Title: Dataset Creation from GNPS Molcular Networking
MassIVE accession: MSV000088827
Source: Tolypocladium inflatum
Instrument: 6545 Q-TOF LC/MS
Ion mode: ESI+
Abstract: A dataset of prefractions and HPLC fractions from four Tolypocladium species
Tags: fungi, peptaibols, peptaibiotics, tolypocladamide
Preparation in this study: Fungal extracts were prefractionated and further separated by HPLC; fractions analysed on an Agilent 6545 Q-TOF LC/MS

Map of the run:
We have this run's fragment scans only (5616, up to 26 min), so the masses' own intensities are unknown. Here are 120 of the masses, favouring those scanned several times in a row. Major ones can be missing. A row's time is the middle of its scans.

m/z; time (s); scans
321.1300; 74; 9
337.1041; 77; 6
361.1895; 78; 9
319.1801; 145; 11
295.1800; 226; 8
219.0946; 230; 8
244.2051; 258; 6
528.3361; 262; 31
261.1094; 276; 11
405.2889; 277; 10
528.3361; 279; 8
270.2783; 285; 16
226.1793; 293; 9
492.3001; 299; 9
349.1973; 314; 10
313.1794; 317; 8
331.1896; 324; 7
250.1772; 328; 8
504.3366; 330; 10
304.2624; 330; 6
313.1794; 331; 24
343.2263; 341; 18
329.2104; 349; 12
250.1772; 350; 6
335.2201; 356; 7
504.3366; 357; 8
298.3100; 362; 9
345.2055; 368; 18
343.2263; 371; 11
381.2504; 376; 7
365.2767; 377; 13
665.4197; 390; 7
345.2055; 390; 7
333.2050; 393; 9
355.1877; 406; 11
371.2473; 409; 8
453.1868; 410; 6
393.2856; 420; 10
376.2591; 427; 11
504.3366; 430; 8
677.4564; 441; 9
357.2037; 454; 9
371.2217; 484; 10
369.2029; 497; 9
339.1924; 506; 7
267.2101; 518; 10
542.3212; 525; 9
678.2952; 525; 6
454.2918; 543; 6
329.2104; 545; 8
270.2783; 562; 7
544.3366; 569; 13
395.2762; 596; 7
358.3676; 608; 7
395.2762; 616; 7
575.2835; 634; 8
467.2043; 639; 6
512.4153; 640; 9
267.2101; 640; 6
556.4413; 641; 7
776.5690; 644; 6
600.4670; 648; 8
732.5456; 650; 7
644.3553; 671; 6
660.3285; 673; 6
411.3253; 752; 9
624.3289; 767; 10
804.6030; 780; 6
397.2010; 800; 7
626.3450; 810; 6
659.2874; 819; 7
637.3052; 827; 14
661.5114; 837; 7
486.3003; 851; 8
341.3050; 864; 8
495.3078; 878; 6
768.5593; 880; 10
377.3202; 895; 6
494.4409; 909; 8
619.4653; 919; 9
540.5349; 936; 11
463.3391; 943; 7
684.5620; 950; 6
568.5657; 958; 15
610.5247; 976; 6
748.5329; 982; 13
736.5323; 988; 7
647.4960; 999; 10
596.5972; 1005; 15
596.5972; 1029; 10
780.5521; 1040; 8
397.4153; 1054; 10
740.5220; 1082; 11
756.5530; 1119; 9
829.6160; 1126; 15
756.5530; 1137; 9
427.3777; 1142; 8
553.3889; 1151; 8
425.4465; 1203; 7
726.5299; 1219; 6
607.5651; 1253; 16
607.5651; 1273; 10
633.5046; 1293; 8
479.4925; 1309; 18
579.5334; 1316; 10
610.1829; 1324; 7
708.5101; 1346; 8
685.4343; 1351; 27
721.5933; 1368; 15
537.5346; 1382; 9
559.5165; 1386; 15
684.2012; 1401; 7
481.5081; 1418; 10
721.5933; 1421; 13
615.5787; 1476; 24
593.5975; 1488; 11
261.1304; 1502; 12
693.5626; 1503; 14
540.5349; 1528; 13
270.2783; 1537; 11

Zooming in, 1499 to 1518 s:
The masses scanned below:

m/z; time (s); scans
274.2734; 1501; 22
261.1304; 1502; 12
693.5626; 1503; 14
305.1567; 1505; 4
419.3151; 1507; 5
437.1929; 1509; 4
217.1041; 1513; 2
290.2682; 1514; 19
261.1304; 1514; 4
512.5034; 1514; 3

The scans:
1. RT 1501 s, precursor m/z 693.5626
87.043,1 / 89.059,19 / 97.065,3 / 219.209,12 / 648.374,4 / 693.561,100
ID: Formula candidates: C40H78NaO7+, score 0.10. Small ions: 97.065 C6H9O+, 89.059 C4H9O2+.

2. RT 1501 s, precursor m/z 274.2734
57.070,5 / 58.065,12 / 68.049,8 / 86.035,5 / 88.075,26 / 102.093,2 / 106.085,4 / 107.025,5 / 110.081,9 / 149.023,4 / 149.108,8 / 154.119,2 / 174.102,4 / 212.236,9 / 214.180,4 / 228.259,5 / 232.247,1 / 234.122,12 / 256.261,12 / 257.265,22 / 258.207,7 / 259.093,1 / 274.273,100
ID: Composition C16H36NO2+; not identified further.

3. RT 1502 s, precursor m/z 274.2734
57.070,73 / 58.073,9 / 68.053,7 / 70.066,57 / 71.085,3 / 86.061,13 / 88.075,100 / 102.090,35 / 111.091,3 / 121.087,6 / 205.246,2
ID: Tentatively Lauryldiethanolamine, CCCCCCCCCCCCN(CCO)CCO or a related isomer (C16H35NO2, [M+H]+). This scan alone may not settle the call.
Peak assignments: m/z 88.075 C4H10NO+ | m/z 86.061 C4H8NO+ | m/z 70.066 C4H8N+ | m/z 57.070 C4H9+
Chance of each structure: 0.39 Lauryldiethanolamine, CCCCCCCCCCCCN(CCO)CCO as [M+H]+ | 0.30 Palmitic acid, CCCCCCCCCCCCCCCC(=O)O as [M+NH4]+ | 0.31 other

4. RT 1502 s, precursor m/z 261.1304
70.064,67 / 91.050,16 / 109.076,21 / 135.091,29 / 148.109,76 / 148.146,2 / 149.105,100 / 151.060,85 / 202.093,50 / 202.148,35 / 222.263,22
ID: Small ions: 151.060 C5H11O5+.

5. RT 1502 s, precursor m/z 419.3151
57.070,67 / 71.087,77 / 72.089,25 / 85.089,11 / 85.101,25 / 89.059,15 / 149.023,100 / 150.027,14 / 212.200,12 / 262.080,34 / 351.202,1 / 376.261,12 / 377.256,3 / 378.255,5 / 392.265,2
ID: Likely formula C26H42O4 ([M+H]+, ion C26H43O4+). This scan alone may not settle the call.
Peak assignments: m/z 376.261 C23H36O4+• | m/z 149.023 C8H5O3+ | m/z 85.101 C6H13+ | m/z 57.070 C4H9+
Chance of each structure for C26H42O4 [M+H]+: 0.10 Diisononyl phthalate, CC(C)CCCCCCOC(=O)c1ccccc1C(=O)OCCCCCCC(C)C | 0.04 Octyl decyl phthalate, CCCCCCCCCCOC(=O)c1ccccc1C(=O)OCCCCCCCC | 0.03 CC(C)CCCCCCCCOC(=O)c1ccccc1C(=O)OCCCCC(C)C | 0.83 other

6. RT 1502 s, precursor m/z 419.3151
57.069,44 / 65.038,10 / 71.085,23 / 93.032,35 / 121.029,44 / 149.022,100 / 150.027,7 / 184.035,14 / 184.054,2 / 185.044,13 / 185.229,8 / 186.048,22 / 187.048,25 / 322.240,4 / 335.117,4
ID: Composition C26H43O4+; not identified further. This scan alone may not settle the call.

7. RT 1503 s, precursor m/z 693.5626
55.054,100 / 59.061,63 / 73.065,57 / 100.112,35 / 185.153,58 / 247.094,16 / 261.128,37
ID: Small ions: 100.112 C6H14N+, 73.065 C4H9O+, 55.054 C4H7+.

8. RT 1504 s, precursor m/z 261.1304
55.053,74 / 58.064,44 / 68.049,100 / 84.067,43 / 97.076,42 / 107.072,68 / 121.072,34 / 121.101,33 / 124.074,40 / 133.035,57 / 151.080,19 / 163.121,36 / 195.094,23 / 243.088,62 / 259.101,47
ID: Small ions: 121.101 C9H13+, 97.076 C5H9N2+.

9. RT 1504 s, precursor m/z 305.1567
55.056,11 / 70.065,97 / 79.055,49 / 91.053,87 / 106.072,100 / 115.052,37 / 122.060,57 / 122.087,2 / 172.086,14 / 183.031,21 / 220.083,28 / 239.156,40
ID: Small ions: 122.060 C7H8NO+, 70.065 C4H8N+.

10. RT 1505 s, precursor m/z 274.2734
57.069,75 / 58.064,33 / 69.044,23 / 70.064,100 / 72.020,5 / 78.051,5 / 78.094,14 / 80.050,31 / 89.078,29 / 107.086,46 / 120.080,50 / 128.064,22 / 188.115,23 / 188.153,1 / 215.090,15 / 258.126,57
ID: Likely formula C16H35NO2 ([M+H]+, ion C16H36NO2+).

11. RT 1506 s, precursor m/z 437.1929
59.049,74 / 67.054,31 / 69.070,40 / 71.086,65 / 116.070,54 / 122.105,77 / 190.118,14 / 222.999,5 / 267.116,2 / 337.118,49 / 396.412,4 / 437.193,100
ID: Ion formula probably C24H30NaO6+. This scan alone may not settle the call.
Peak assignments: m/z 437.193 C24H30NaO6+ (precursor) | m/z 71.086 C5H11+ | m/z 69.070 C5H9+ | m/z 67.054 C5H7+ | m/z 59.049 C3H7O+

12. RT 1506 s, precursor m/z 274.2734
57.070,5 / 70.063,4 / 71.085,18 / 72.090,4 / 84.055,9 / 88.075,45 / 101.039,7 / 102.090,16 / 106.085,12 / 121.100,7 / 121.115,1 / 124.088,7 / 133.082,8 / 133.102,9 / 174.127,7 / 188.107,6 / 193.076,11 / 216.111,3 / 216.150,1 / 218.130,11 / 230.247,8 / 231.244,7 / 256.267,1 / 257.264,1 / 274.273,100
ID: Tentatively Lauryldiethanolamine, CCCCCCCCCCCCN(CCO)CCO or a related isomer (C16H35NO2, [M+H]+).

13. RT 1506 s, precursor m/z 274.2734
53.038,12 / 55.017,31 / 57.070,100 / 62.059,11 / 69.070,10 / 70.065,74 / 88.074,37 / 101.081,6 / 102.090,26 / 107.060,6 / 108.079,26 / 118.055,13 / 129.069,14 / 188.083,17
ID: Composition C16H36NO2+; not identified further.
Peak assignments: m/z 70.065 C4H8N+ | m/z 69.070 C5H9+ | m/z 57.070 C4H9+ | m/z 55.017 C3H3O+ | m/z 53.038 C4H5+
Chance of each structure: 0.16 Lauryldiethanolamine, CCCCCCCCCCCCN(CCO)CCO as [M+H]+ | 0.05 2-[2-ethyldecyl(2-hydroxyethyl)amino]ethanol, CCCCCCCCC(CC)CN(CCO)CCO as [M+H]+ | 0.04 Palmitic acid, CCCCCCCCCCCCCCCC(=O)O as [M+NH4]+ | 0.75 other

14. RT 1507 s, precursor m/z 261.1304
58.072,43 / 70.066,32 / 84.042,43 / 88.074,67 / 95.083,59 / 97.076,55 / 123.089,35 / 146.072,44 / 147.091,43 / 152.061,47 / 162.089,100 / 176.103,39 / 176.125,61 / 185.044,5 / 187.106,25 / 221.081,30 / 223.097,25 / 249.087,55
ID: Small ions: 147.091 C9H11N2+, 97.076 C5H9N2+.

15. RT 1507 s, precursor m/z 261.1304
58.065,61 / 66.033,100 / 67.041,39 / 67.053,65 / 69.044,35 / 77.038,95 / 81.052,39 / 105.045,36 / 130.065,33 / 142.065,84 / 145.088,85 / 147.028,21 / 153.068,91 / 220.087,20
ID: No annotation.

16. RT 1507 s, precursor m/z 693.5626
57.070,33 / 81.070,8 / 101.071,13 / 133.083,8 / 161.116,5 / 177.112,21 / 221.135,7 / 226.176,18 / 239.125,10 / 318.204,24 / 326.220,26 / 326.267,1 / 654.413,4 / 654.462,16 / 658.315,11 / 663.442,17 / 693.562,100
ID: Small ions: 101.071 C4H9N2O+, 81.070 C6H9+, 57.070 C4H9+.

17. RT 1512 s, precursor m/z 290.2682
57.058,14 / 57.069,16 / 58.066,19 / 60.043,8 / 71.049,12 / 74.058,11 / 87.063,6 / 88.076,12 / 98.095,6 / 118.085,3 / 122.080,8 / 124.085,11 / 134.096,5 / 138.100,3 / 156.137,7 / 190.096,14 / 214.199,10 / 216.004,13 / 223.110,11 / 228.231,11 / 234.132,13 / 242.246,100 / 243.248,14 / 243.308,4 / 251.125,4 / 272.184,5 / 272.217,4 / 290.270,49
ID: Ion formula probably C16H36NO3+.

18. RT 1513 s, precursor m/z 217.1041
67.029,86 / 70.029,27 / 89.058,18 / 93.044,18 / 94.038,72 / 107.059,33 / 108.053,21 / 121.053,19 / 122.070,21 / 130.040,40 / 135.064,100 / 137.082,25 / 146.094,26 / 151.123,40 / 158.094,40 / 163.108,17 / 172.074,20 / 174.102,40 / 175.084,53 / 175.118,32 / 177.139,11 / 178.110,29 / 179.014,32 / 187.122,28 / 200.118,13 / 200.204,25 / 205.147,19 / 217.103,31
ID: Small ions: 163.108 C6H15N2O3+, 137.082 C6H9N4+, 70.029 C3H4NO+, 67.029 C3H3N2+.

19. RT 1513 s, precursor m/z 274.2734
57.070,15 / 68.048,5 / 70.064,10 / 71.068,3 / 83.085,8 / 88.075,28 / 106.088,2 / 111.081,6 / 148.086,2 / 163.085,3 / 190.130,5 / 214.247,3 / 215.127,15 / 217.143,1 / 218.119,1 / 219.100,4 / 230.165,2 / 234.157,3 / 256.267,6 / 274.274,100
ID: Composition C16H36NO2+; not identified further.
Peak assignments: m/z 274.274 C16H36NO2+ (precursor) | m/z 111.081 C7H11O+ | m/z 88.075 C4H10NO+ | m/z 83.085 C6H11+ | m/z 70.064 C4H8N+ | m/z 57.070 C4H9+

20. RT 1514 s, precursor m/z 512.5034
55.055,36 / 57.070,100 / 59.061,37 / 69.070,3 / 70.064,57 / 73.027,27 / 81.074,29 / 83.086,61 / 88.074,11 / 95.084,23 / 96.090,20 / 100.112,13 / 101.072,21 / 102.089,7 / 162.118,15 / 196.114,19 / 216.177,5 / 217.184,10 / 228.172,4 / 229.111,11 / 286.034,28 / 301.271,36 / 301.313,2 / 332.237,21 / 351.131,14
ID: Ion formula probably C32H66NO3+.

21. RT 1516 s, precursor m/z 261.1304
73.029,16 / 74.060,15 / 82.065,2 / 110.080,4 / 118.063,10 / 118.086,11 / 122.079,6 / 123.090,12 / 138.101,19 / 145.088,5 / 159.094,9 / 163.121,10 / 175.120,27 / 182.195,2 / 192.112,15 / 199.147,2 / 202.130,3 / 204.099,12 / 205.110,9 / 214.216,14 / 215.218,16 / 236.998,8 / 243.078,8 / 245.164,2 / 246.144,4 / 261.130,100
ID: Small ions: 118.086 C5H12NO2+, 82.065 C5H8N+.

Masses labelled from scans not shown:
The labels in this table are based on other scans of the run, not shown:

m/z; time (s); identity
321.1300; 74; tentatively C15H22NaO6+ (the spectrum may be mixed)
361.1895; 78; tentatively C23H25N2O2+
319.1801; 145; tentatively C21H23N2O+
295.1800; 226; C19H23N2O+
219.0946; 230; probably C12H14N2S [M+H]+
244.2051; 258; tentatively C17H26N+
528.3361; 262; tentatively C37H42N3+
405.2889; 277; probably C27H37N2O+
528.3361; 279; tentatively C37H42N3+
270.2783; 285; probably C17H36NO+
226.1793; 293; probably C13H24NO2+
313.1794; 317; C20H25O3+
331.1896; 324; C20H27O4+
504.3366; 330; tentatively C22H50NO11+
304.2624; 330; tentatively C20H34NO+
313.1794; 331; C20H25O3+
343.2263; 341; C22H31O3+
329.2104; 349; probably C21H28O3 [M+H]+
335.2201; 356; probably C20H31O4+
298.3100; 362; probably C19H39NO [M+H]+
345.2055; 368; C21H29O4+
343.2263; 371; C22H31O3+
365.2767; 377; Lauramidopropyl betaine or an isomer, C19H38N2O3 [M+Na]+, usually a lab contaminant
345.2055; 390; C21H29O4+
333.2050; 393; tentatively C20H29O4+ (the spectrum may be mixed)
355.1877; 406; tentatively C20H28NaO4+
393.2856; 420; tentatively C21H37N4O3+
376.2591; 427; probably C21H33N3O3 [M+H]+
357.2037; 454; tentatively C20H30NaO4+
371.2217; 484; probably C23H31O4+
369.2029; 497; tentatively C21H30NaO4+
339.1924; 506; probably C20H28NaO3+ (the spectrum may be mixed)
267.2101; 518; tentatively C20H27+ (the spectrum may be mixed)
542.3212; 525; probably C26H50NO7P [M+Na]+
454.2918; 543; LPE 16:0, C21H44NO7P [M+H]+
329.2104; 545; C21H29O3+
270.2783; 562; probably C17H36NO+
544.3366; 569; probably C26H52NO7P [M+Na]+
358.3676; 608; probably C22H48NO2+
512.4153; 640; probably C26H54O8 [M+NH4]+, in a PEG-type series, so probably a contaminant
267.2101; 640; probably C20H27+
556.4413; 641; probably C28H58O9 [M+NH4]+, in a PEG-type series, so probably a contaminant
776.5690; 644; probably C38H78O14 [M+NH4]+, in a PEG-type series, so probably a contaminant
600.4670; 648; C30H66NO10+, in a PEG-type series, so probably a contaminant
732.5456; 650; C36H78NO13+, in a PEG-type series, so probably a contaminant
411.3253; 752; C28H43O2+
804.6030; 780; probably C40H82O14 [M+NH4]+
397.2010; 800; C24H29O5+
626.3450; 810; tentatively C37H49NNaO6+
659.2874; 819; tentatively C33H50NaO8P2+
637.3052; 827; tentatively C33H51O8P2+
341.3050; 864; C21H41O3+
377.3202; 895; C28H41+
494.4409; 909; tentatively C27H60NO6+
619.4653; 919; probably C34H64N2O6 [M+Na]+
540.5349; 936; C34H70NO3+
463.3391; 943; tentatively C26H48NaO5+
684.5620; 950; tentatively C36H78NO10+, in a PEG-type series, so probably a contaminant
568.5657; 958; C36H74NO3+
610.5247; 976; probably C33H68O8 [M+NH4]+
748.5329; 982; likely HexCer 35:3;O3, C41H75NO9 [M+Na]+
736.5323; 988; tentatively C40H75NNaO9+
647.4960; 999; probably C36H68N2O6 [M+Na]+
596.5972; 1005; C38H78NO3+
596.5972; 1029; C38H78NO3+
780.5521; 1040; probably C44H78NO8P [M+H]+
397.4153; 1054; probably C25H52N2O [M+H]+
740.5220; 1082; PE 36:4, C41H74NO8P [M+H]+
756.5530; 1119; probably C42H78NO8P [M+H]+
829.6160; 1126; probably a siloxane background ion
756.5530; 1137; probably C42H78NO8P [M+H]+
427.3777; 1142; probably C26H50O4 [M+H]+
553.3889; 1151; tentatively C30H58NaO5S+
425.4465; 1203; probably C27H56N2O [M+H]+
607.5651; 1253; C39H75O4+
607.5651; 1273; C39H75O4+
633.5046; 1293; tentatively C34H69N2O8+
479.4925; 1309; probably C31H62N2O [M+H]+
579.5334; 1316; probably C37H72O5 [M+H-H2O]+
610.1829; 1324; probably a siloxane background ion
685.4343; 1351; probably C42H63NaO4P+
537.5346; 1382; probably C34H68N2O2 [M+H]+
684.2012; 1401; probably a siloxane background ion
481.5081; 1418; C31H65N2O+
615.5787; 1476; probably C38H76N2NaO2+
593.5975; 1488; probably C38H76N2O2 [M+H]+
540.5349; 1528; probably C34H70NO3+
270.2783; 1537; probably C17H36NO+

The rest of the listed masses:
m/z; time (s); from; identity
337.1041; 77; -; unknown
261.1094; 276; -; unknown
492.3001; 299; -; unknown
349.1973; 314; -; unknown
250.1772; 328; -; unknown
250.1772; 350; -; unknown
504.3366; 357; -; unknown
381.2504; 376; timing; probably [M+K]+ of the molecule that gives 365.2767 (Lauramidopropyl betaine or an isomer), usually a lab contaminant
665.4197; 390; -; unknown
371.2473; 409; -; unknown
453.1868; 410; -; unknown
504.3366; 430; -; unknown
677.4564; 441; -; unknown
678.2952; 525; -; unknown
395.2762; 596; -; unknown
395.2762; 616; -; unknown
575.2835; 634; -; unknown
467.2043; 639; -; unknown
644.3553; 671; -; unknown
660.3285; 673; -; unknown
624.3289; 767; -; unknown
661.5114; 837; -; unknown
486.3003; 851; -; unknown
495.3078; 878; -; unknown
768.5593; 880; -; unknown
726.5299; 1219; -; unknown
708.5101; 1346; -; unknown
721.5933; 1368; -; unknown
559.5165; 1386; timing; probably [M+Na]+ of the molecule that gives 537.5346 (C34H68N2O2)
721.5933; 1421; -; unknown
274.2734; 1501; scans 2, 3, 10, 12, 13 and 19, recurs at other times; tentatively Lauryldiethanolamine or an isomer, C16H35NO2 [M+H]+, usually a lab contaminant (perhaps background, or a peak's tail)
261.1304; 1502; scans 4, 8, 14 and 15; unknown
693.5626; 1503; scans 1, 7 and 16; unknown
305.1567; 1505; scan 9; unknown
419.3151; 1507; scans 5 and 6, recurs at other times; probably C26H42O4 [M+H]+ (perhaps background, or a peak's tail)
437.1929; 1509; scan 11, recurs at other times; tentatively C24H30NaO6+ (perhaps background, or a peak's tail)
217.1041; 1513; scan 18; unknown
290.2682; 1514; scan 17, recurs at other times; tentatively C16H36NO3+ (perhaps background, or a peak's tail)
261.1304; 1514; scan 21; unknown
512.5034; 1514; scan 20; tentatively C32H66NO3+

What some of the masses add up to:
- At 377 s, 2 masses probably come from one molecule, Lauramidopropyl betaine or an isomer (C19H38N2O3), usually a lab contaminant: 365.2767 [M+Na]+ and 381.2504 [M+K]+.
- At 1382 s, 2 masses probably come from one molecule, C34H68N2O2: 537.5346 [M+H]+ and 559.5165 [M+Na]+.